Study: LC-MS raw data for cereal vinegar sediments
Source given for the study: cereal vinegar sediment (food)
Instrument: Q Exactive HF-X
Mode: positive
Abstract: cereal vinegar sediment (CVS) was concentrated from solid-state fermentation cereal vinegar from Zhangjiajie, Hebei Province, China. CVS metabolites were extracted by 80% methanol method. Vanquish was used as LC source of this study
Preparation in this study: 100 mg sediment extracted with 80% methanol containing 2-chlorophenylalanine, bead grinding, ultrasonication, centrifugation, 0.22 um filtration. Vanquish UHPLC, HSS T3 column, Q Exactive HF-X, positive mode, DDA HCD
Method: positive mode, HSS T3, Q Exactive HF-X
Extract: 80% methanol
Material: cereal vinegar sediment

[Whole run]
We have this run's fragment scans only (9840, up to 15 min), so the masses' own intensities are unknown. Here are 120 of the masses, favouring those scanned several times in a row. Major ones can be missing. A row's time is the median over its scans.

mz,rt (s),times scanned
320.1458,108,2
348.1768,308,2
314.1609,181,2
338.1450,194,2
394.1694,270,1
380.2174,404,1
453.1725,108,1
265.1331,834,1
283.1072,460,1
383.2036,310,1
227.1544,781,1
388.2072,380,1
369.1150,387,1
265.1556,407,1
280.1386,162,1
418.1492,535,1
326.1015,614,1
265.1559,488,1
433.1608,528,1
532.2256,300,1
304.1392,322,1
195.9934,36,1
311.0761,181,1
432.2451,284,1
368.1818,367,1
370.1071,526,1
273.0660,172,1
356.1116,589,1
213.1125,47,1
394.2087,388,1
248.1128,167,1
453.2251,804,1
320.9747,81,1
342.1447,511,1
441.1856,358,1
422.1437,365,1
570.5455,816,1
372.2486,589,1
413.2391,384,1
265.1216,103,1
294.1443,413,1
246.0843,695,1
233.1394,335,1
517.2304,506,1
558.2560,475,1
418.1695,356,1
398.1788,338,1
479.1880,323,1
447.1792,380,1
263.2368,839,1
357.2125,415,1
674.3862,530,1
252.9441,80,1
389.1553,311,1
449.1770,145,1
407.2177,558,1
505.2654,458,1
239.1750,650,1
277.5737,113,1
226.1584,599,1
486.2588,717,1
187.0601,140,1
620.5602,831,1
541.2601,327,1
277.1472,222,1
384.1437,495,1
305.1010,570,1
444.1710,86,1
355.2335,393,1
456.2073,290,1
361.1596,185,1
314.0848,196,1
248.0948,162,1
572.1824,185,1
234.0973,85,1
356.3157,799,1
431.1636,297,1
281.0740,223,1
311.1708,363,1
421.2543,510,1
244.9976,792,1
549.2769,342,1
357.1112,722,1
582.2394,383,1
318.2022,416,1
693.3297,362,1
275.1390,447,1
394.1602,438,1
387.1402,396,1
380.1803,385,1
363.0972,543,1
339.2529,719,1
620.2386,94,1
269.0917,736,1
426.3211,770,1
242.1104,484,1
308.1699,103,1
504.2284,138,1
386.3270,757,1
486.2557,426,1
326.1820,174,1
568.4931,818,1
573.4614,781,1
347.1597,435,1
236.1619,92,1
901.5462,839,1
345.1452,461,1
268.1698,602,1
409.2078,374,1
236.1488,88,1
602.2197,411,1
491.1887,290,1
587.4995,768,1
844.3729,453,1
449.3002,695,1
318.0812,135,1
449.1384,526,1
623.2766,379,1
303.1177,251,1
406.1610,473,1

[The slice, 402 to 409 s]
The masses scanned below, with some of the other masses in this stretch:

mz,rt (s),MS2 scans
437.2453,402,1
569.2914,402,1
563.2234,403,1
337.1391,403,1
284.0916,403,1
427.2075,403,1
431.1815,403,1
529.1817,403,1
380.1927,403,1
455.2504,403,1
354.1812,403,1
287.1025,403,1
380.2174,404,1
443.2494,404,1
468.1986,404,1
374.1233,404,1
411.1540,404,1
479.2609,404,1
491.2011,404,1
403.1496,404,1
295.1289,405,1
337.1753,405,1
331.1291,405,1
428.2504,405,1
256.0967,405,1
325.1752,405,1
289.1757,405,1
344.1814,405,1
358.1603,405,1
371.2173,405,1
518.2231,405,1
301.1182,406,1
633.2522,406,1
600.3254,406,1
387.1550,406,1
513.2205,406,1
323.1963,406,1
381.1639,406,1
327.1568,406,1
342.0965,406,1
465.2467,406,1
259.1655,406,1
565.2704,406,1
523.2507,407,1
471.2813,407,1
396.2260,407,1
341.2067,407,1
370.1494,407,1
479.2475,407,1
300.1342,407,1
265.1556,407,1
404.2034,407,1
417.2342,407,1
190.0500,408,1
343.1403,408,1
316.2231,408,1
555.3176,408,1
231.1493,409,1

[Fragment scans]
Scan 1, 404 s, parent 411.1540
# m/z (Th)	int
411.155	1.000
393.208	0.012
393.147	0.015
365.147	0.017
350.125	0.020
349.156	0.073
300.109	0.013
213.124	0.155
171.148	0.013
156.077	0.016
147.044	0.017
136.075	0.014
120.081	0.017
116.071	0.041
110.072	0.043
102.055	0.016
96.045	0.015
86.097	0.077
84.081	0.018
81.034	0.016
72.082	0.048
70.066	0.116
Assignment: Small ions: 116.071 C5H10NO2+, 110.072 C5H8N3+, 102.055 C4H8NO2+, 96.045 C5H6NO+, 86.097 C5H12N+, 84.081 C5H10N+, 81.034 C5H5O+, 70.066 C4H8N+. Possible markers: 110.072 (histidine immonium), 86.097 (leucine or isoleucine immonium), 70.066 (proline immonium). Tentative formulas, best first: C14H27N4O8S+, score 0.20. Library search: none.

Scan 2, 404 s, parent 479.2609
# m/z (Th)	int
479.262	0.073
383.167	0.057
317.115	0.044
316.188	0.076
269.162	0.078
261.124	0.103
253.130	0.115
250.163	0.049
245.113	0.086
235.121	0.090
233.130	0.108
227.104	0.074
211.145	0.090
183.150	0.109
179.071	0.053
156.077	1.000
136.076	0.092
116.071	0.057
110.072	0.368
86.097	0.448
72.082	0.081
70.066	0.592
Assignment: Ion C22H35N6O6+, likely [M+H]+ of C22H34N6O6; structure open. (p = 0.97). Likely class: Polypeptides.
Peak assignments:
  479.262 precursor
  317.115 C16H17N2O5+
  316.188 C14H26N3O5+
  269.162 C12H21N4O3+
  261.124 C14H17N2O3+
  253.130 C11H17N4O3+
  235.121 C11H15N4O2+
  233.130 C13H17N2O2+
  227.104 C10H15N2O4+
  211.145 C11H19N2O2+
  183.150 C10H19N2O+
  179.071 C10H11O3+
  156.077 C6H10N3O2+
  136.076 C8H10NO+
  116.071 C5H10NO2+
  110.072 C5H8N3+
  86.097 C5H12N+
  72.082 C4H10N+
  70.066 C4H8N+

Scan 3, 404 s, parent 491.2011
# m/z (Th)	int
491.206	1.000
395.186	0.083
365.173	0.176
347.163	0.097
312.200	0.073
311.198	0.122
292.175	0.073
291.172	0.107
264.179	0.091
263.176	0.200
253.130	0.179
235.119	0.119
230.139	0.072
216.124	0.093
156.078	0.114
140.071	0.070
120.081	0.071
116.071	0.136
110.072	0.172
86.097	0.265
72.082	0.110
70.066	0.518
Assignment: Small ions: 156.078 C6H10N3O2+, 140.071 C7H10NO2+, 120.081 C8H10N+, 116.071 C5H10NO2+, 110.072 C5H8N3+, 86.097 C5H12N+, 70.066 C4H8N+. Possible markers: 110.072 (histidine immonium), 86.097 (leucine or isoleucine immonium), 70.066 (proline immonium). Formula: undetermined. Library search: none.

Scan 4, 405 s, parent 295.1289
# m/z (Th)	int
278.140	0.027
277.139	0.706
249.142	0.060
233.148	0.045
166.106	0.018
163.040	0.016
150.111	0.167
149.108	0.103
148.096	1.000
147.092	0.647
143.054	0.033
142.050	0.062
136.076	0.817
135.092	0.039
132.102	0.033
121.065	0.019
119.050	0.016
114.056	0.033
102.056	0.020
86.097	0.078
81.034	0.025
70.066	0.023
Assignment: Ion C14H19N2O5+, likely [M+H]+ of C14H18N2O5; structure open.

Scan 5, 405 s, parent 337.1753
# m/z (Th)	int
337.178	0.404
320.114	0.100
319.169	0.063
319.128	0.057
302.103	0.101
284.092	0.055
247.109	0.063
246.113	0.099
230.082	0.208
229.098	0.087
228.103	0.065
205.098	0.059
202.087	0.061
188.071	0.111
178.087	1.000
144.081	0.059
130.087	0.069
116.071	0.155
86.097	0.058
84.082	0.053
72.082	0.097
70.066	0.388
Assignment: Tentative composition C17H25N2O5+. (p = 0.57). Likely class: Carboxylic acids and derivatives.
Peak assignments:
  337.178 precursor
  247.109 C13H15N2O3+
  246.113 C14H16NO3+
  228.103 C14H14NO2+
  205.098 C11H13N2O2+
  202.087 C12H12NO2+
  188.071 C11H10NO2+
  178.087 C10H12NO2+
  144.081 C10H10N+
  130.087 C6H12NO2+
  116.071 C5H10NO2+
  86.097 C5H12N+
  84.082 C5H10N+
  72.082 C4H10N+
  70.066 C4H8N+

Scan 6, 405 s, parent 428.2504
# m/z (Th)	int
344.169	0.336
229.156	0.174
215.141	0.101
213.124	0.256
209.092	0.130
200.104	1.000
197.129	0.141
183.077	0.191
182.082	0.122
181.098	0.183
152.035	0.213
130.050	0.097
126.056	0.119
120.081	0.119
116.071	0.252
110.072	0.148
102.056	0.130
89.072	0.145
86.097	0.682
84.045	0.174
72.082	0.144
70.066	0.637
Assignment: Ion C19H34N5O6+, likely [M+H]+ of C19H33N5O6; structure open. (p = 0.88).
Peak assignments:
  229.156 C11H21N2O3+
  215.141 C10H19N2O3+
  213.124 C10H17N2O3+
  209.092 C10H13N2O3+
  200.104 C8H14N3O3+
  197.129 C10H17N2O2+
  183.077 C8H11N2O3+
  182.082 C9H12NO3+
  181.098 C9H13N2O2+
  152.035 C7H6NO3+
  130.050 C5H8NO3+
  126.056 C6H8NO2+
  120.081 C8H10N+
  116.071 C5H10NO2+
  110.072 C5H8N3+
  102.056 C4H8NO2+
  89.072 C3H9N2O+
  86.097 C5H12N+
  84.045 C4H6NO+
  72.082 C4H10N+
  70.066 C4H8N+

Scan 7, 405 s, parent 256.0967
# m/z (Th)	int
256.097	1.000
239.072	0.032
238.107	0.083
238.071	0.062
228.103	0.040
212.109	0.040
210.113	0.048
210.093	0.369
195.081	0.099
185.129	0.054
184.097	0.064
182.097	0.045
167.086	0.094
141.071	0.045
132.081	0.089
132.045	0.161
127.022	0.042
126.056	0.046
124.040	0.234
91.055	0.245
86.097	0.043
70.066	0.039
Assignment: The ion is C15H14NO3+. (p = 1.00).
Peak assignments:
  256.097 precursor
  239.072 C15H11O3+
  228.103 C14H14NO2+
  212.109 C14H14NO+
  210.093 C14H12NO+
  195.081 C14H11O+
  182.097 C13H12N+
  167.086 C13H11+
  141.071 C11H9+
  132.081 C9H10N+
  132.045 C8H6NO+
  126.056 C6H8NO2+
  124.040 C6H6NO2+
  91.055 C7H7+
  70.066 C4H8N+

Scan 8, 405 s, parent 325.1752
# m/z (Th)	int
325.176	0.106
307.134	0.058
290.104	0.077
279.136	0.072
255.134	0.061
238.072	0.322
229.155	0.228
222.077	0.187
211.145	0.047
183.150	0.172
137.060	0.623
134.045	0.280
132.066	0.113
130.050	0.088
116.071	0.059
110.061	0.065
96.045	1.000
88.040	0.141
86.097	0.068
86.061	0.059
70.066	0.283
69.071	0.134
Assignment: Tentative composition C16H25N2O5+. This spectrum alone may not be enough to confirm it. (p = 0.69).
Peak assignments:
  325.176 precursor
  279.136 C14H19N2O4+
  255.134 C12H19N2O4+
  238.072 C11H12NO5+
  229.155 C11H21N2O3+
  222.077 C11H12NO4+
  211.145 C11H19N2O2+
  183.150 C10H19N2O+
  137.060 C8H9O2+
  134.045 C4H8NO4+
  132.066 C5H10NO3+
  130.050 C5H8NO3+
  116.071 C5H10NO2+
  110.061 C6H8NO+
  96.045 C5H6NO+
  88.040 C3H6NO2+
  86.097 C5H12N+
  86.061 C4H8NO+
  70.066 C4H8N+
  69.071 C5H9+

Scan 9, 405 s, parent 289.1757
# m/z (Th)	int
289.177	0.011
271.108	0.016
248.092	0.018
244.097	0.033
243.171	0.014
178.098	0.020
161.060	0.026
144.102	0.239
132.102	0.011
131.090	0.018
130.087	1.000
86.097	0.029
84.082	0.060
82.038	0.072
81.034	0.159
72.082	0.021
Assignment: Ion C13H25N2O5+, likely [M+H]+ of C13H24N2O5; structure open. (p = 0.96). Likely class: Carboxylic acids and derivatives.
Peak assignments:
  289.177 precursor
  144.102 C7H14NO2+
  130.087 C6H12NO2+
  84.082 C5H10N+
  81.034 C5H5O+

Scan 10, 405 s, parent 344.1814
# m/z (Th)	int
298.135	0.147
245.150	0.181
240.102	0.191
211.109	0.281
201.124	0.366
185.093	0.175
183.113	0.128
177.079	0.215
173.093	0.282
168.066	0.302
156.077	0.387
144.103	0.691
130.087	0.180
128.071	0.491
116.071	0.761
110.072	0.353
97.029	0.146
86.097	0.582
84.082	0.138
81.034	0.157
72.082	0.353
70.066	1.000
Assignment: Ion C15H26N3O6+, likely [M+H]+ of C15H25N3O6; structure open. (p = 0.77).
Ranked candidates for C15H25N3O6 [M+H]+:
  Asp-Leu-Pro, CC(C)CC(NC(=O)C(N)CC(=O)O)C(=O)N1CCCC1C(=O)O (0.19)
  Leu-Asp-Pro, CC(C)CC(N)C(=O)NC(CC(=O)O)C(=O)N1CCCC1C(=O)O (0.10)
  Asp-Ile-Pro, CCC(C)C(NC(=O)C(N)CC(=O)O)C(=O)N1CCCC1C(=O)O (0.08)
  Glu-Val-Pro, CC(C)C(NC(=O)C(N)CCC(=O)O)C(=O)N1CCCC1C(=O)O (0.06)
  none of these (0.57)
Peak assignments:
  245.150 C11H21N2O4+
  211.109 C10H15N2O3+
  201.124 C9H17N2O3+
  185.093 C8H13N2O3+
  177.079 C10H11NO2+•
  173.093 C7H13N2O3+
  168.066 C8H10NO3+
  156.077 C6H10N3O2+
  144.103 C7H14NO2+
  130.087 C6H12NO2+
  128.071 C6H10NO2+
  116.071 C5H10NO2+
  110.072 C5H8N3+
  97.029 C5H5O2+
  86.097 C5H12N+
  84.082 C5H10N+
  81.034 C5H5O+
  72.082 C4H10N+
  70.066 C4H8N+

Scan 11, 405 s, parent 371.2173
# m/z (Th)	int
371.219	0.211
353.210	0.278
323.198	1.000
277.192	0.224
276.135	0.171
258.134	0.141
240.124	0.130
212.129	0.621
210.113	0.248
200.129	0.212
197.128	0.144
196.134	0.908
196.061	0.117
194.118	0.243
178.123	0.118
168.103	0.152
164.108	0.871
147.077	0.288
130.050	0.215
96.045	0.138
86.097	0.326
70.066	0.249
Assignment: Tentative composition C18H31N2O6+. (p = 0.78).
Peak assignments:
  371.219 precursor
  353.210 C18H29N2O5+
  323.198 C17H27N2O4+
  277.192 C16H25N2O2+
  258.134 C12H20NO5+
  240.124 C12H18NO4+
  212.129 C11H18NO3+
  210.113 C11H16NO3+
  200.129 C10H18NO3+
  197.128 C10H17N2O2+
  196.134 C11H18NO2+
  196.061 C9H10NO4+
  194.118 C11H16NO2+
  178.123 C11H16NO+
  168.103 C9H14NO2+
  164.108 C10H14NO+
  147.077 C5H11N2O3+
  130.050 C5H8NO3+
  96.045 C5H6NO+
  86.097 C5H12N+
  70.066 C4H8N+

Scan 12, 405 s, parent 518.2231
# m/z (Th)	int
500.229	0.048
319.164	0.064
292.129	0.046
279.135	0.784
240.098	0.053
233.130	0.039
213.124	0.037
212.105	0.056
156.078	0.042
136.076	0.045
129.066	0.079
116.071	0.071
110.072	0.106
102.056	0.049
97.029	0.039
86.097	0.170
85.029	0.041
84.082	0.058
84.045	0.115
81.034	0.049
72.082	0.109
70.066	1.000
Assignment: Ion C24H32N5O8+, likely [M+H]+ of C24H31N5O8; structure open. (p = 0.99).
Peak assignments:
  319.164 C12H23N4O6+
  279.135 C14H19N2O4+
  240.098 C10H14N3O4+
  156.078 C6H10N3O2+
  136.076 C8H10NO+
  129.066 C5H9N2O2+
  116.071 C5H10NO2+
  110.072 C5H8N3+
  102.056 C4H8NO2+
  86.097 C5H12N+
  85.029 C4H5O2+
  84.082 C5H10N+
  84.045 C4H6NO+
  81.034 C5H5O+
  72.082 C4H10N+
  70.066 C4H8N+

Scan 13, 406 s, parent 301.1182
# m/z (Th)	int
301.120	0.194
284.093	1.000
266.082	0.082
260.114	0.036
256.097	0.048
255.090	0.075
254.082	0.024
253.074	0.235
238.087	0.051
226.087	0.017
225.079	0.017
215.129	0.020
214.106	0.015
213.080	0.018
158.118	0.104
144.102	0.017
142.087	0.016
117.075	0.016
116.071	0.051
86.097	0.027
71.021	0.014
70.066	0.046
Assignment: Ion C16H17N2O4+, likely [M+H]+ of C16H16N2O4; structure open. (p = 0.76).
Peak assignments:
  301.120 precursor
  284.093 C16H14NO4+
  266.082 C16H12NO3+
  256.097 C15H14NO3+
  253.074 C15H11NO3+•
  238.087 C15H12NO2+
  116.071 C5H10NO2+
  70.066 C4H8N+

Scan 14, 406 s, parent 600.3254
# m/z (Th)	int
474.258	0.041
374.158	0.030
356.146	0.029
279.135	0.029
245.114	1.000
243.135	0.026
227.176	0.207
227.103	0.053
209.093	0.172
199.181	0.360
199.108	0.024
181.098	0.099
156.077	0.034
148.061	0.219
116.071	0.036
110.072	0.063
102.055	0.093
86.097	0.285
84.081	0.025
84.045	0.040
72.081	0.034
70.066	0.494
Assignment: Ion C27H46N5O10+, likely [M+H]+ of C27H45N5O10; structure open. (p = 1.00). Likely class: Polypeptides.
Peak assignments:
  474.258 C20H36N5O8+
  245.114 C10H17N2O5+
  227.176 C12H23N2O2+
  227.103 C10H15N2O4+
  209.093 C10H13N2O3+
  199.181 C11H23N2O+
  181.098 C9H13N2O2+
  148.061 C5H10NO4+
  110.072 C5H8N3+
  102.055 C4H8NO2+
  86.097 C5H12N+
  84.045 C4H6NO+
  70.066 C4H8N+

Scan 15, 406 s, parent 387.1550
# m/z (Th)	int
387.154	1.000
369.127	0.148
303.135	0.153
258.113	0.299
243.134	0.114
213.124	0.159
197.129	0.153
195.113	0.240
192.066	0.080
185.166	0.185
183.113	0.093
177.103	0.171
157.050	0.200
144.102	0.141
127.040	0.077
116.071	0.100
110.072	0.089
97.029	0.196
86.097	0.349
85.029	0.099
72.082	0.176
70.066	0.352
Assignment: Losses from the precursor: C5H7NO3 to 258.113. Tentative formulas, best first: C20H23N2O6+, score 0.72. The first would be C20H22N2O6 as [M+H]+. If C20H23N2O6+: assigned product ions: 303.135 C16H19N2O4+, 258.113 C15H16NO3+, 213.124 C10H17N2O3+, 197.129 C10H17N2O2+, 195.113 C10H15N2O2+, 192.066 C10H10NO3+, 183.113 C9H15N2O2+, 177.103 C10H13N2O+, 157.050 C7H9O4+, 144.102 C7H14NO2+, 127.040 C6H7O3+, 116.071 C5H10NO2+, 97.029 C5H5O2+, 86.097 C5H12N+, 85.029 C4H5O2+, 72.082 C4H10N+, 70.066 C4H8N+. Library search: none.

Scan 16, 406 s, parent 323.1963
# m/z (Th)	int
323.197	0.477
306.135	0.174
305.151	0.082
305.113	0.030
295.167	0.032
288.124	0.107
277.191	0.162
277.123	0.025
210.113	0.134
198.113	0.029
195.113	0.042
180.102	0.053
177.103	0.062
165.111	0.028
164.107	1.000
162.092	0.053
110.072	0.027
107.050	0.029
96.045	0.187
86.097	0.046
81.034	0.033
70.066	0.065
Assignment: The ion is C17H27N2O4+. (p = 1.00). Likely class: Carboxylic acids and derivatives.
Peak assignments:
  323.197 precursor
  277.191 C16H25N2O2+
  210.113 C11H16NO3+
  195.113 C10H15N2O2+
  180.102 C10H14NO2+
  177.103 C10H13N2O+
  164.107 C10H14NO+
  162.092 C10H12NO+
  96.045 C5H6NO+
  86.097 C5H12N+
  70.066 C4H8N+

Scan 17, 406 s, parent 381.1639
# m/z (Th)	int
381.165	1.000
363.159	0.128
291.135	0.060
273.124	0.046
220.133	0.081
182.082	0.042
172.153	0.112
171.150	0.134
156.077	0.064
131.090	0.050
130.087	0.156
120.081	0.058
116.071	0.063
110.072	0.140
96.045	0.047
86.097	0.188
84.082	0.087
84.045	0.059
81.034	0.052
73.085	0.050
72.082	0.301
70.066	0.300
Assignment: Ion C16H26N2NaO7+, likely [M+Na]+ of C16H26N2O7; structure open. Another ion of the same compound would help confirm this. (p = 0.76).
Peak assignments:
  381.165 precursor
  291.135 C15H19N2O4+
  273.124 C15H17N2O3+
  220.133 C13H18NO2+
  182.082 C9H12NO3+
  171.150 C9H19N2O+
  130.087 C6H12NO2+
  120.081 C8H10N+
  116.071 C5H10NO2+
  96.045 C5H6NO+
  86.097 C5H12N+
  84.082 C5H10N+
  84.045 C4H6NO+
  81.034 C5H5O+
  72.082 C4H10N+
  70.066 C4H8N+

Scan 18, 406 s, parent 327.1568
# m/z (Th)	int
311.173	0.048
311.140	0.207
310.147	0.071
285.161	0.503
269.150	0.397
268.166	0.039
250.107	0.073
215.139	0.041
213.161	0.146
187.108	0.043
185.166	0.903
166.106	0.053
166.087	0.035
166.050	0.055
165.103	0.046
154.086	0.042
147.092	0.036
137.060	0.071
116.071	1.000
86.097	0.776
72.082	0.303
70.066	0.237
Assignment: Small ions: 116.071 C5H10NO2+, 86.097 C5H12N+, 72.082 C4H10N+, 70.066 C4H8N+. Possible markers: 86.097 (leucine or isoleucine immonium), 70.066 (proline immonium). Formula: undetermined. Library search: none.

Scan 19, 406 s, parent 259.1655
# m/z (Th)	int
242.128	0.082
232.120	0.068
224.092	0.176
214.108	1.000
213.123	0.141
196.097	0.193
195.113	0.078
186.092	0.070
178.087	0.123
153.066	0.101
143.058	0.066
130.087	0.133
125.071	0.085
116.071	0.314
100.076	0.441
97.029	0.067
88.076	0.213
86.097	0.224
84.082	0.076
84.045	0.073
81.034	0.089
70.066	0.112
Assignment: Tentative composition C12H23N2O4+. (p = 0.72).
Peak assignments:
  214.108 C10H16NO4+
  213.123 C10H17N2O3+
  196.097 C10H14NO3+
  195.113 C10H15N2O2+
  178.087 C10H12NO2+
  130.087 C6H12NO2+
  125.071 C6H9N2O+
  116.071 C5H10NO2+
  100.076 C5H10NO+
  97.029 C5H5O2+
  88.076 C4H10NO+
  86.097 C5H12N+
  84.082 C5H10N+
  84.045 C4H6NO+
  81.034 C5H5O+
  70.066 C4H8N+

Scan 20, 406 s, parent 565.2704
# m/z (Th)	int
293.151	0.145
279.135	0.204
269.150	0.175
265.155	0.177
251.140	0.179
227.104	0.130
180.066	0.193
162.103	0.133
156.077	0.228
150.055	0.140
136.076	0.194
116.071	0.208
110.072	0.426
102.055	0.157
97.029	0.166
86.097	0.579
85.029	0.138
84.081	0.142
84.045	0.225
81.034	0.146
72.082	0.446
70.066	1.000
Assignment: Small ions: 162.103 C9H12N3+, 136.076 C8H10NO+, 116.071 C5H10NO2+, 110.072 C5H8N3+, 102.055 C4H8NO2+, 97.029 C5H5O2+, 86.097 C5H12N+, 85.029 C4H5O2+, 84.081 C5H10N+, 84.045 C4H6NO+, 81.034 C5H5O+, 72.082 C4H10N+, 70.066 C4H8N+. Possible markers: 136.076 (tyrosine immonium), 110.072 (histidine immonium), 86.097 (leucine or isoleucine immonium). Formula: undetermined. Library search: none.

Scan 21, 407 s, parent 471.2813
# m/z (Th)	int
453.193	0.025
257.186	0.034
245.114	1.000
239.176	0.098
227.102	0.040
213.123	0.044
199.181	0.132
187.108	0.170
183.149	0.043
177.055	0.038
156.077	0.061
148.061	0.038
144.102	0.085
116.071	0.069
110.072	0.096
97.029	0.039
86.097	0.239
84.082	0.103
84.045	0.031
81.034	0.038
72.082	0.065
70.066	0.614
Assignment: The ion is C22H39N4O7+. (p = 1.00). Likely class: Polypeptides.
Peak assignments:
  245.114 C10H17N2O5+
  239.176 C13H23N2O2+
  199.181 C11H23N2O+
  187.108 C8H15N2O3+
  183.149 C10H19N2O+
  156.077 C6H10N3O2+
  144.102 C7H14NO2+
  116.071 C5H10NO2+
  110.072 C5H8N3+
  86.097 C5H12N+
  84.082 C5H10N+
  72.082 C4H10N+
  70.066 C4H8N+

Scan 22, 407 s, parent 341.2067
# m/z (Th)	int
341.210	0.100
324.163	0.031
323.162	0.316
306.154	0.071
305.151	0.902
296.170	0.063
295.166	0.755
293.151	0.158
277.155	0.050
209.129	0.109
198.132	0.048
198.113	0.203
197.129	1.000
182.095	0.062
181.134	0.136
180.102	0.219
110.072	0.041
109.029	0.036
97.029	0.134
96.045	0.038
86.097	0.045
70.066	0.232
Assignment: The ion is C17H29N2O5+. Another ion of the same compound would help confirm this. (p = 0.93).
Peak assignments:
  341.210 precursor
  295.166 C15H23N2O4+
  293.151 C15H21N2O4+
  277.155 C15H21N2O3+
  209.129 C11H17N2O2+
  198.113 C10H16NO3+
  197.129 C10H17N2O2+
  181.134 C10H17N2O+
  180.102 C10H14NO2+
  97.029 C5H5O2+
  86.097 C5H12N+
  70.066 C4H8N+

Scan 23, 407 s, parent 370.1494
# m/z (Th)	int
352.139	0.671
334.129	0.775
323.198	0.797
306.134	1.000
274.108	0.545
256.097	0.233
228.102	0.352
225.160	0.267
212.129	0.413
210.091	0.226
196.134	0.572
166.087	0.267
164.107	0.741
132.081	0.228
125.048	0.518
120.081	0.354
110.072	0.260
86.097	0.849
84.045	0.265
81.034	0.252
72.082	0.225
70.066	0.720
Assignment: Ion C17H24NO8+, likely [M+H]+ of C17H23NO8; structure open. (p = 0.98). Likely class: Carboxylic acids and derivatives.
Peak assignments:
  334.129 C17H20NO6+
  306.134 C16H20NO5+
  274.108 C15H16NO4+
  256.097 C15H14NO3+
  228.102 C14H14NO2+
  212.129 C11H18NO3+
  210.091 C14H12NO+
  196.134 C11H18NO2+
  166.087 C9H12NO2+
  164.107 C10H14NO+
  132.081 C9H10N+
  125.048 C6H7NO2+•
  120.081 C8H10N+
  86.097 C5H12N+
  84.045 C4H6NO+
  81.034 C5H5O+
  72.082 C4H10N+
  70.066 C4H8N+

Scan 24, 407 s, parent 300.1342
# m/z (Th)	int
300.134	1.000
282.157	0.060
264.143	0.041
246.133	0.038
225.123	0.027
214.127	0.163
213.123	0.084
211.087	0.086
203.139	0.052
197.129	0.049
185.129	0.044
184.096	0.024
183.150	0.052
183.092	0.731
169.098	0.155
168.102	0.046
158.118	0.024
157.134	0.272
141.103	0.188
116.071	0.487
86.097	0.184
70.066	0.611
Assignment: Tentative composition C16H18N3O3+. (p = 0.51).
Peak assignments:
  300.134 precursor
  211.087 C13H11N2O+
  183.092 C12H11N2+
  169.098 C8H13N2O2+
  168.102 C9H14NO2+
  141.103 C7H13N2O+
  116.071 C5H10NO2+
  86.097 C5H12N+
  70.066 C4H8N+

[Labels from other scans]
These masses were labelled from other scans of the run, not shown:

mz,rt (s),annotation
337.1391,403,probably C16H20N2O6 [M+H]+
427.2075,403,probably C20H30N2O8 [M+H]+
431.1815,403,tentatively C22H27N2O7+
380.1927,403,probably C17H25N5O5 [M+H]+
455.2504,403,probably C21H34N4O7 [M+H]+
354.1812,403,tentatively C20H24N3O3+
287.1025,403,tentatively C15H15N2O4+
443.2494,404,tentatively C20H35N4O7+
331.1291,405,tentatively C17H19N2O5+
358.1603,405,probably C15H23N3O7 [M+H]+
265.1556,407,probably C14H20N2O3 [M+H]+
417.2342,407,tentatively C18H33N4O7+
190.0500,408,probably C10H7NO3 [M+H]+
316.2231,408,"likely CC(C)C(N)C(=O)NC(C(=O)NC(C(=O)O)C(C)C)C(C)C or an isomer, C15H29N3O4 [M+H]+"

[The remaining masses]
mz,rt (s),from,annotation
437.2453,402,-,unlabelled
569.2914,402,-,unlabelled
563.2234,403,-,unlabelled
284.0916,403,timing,probably [M+H-NH3]+ of the molecule that gives 301.1182 (C16H16N2O4)
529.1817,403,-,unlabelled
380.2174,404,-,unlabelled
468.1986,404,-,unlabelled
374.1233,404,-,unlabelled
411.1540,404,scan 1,unlabelled
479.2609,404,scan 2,probably C22H34N6O6 [M+H]+
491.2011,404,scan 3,unlabelled
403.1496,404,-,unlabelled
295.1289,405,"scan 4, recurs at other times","probably C14H18N2O5 [M+H]+ (perhaps background, or a peak's tail)"
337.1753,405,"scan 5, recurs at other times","tentatively C17H25N2O5+ (perhaps background, or a peak's tail)"
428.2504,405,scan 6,probably C19H33N5O6 [M+H]+
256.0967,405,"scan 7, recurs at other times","C15H14NO3+ (perhaps background, or a peak's tail)"
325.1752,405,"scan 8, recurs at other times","tentatively C16H25N2O5+ (perhaps background, or a peak's tail)"
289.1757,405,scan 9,probably C13H24N2O5 [M+H]+
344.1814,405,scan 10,probably C15H25N3O6 [M+H]+
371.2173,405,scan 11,tentatively C18H31N2O6+
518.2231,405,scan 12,probably C24H31N5O8 [M+H]+
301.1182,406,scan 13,probably C16H16N2O4 [M+H]+
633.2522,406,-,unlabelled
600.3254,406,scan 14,probably C27H45N5O10 [M+H]+
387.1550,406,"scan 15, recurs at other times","unlabelled (perhaps background, or a peak's tail)"
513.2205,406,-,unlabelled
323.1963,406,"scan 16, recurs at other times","C17H27N2O4+ (perhaps background, or a peak's tail)"
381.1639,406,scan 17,probably C16H26N2O7 [M+Na]+
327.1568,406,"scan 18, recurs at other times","unlabelled (perhaps background, or a peak's tail)"
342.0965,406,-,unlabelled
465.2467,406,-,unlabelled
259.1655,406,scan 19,tentatively C12H23N2O4+
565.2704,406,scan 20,unlabelled
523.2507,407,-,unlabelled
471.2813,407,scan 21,C22H39N4O7+
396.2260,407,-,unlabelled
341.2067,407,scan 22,probably C17H29N2O5+
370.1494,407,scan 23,probably C17H23NO8 [M+H]+
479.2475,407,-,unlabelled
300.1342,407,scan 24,tentatively C16H18N3O3+
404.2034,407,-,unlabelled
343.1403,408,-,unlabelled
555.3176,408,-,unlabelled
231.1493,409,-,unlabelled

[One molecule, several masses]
- At 406 s, 2 masses probably come from one molecule, C16H16N2O4: 301.1182 [M+H]+ and 284.0916 [M+H-NH3]+.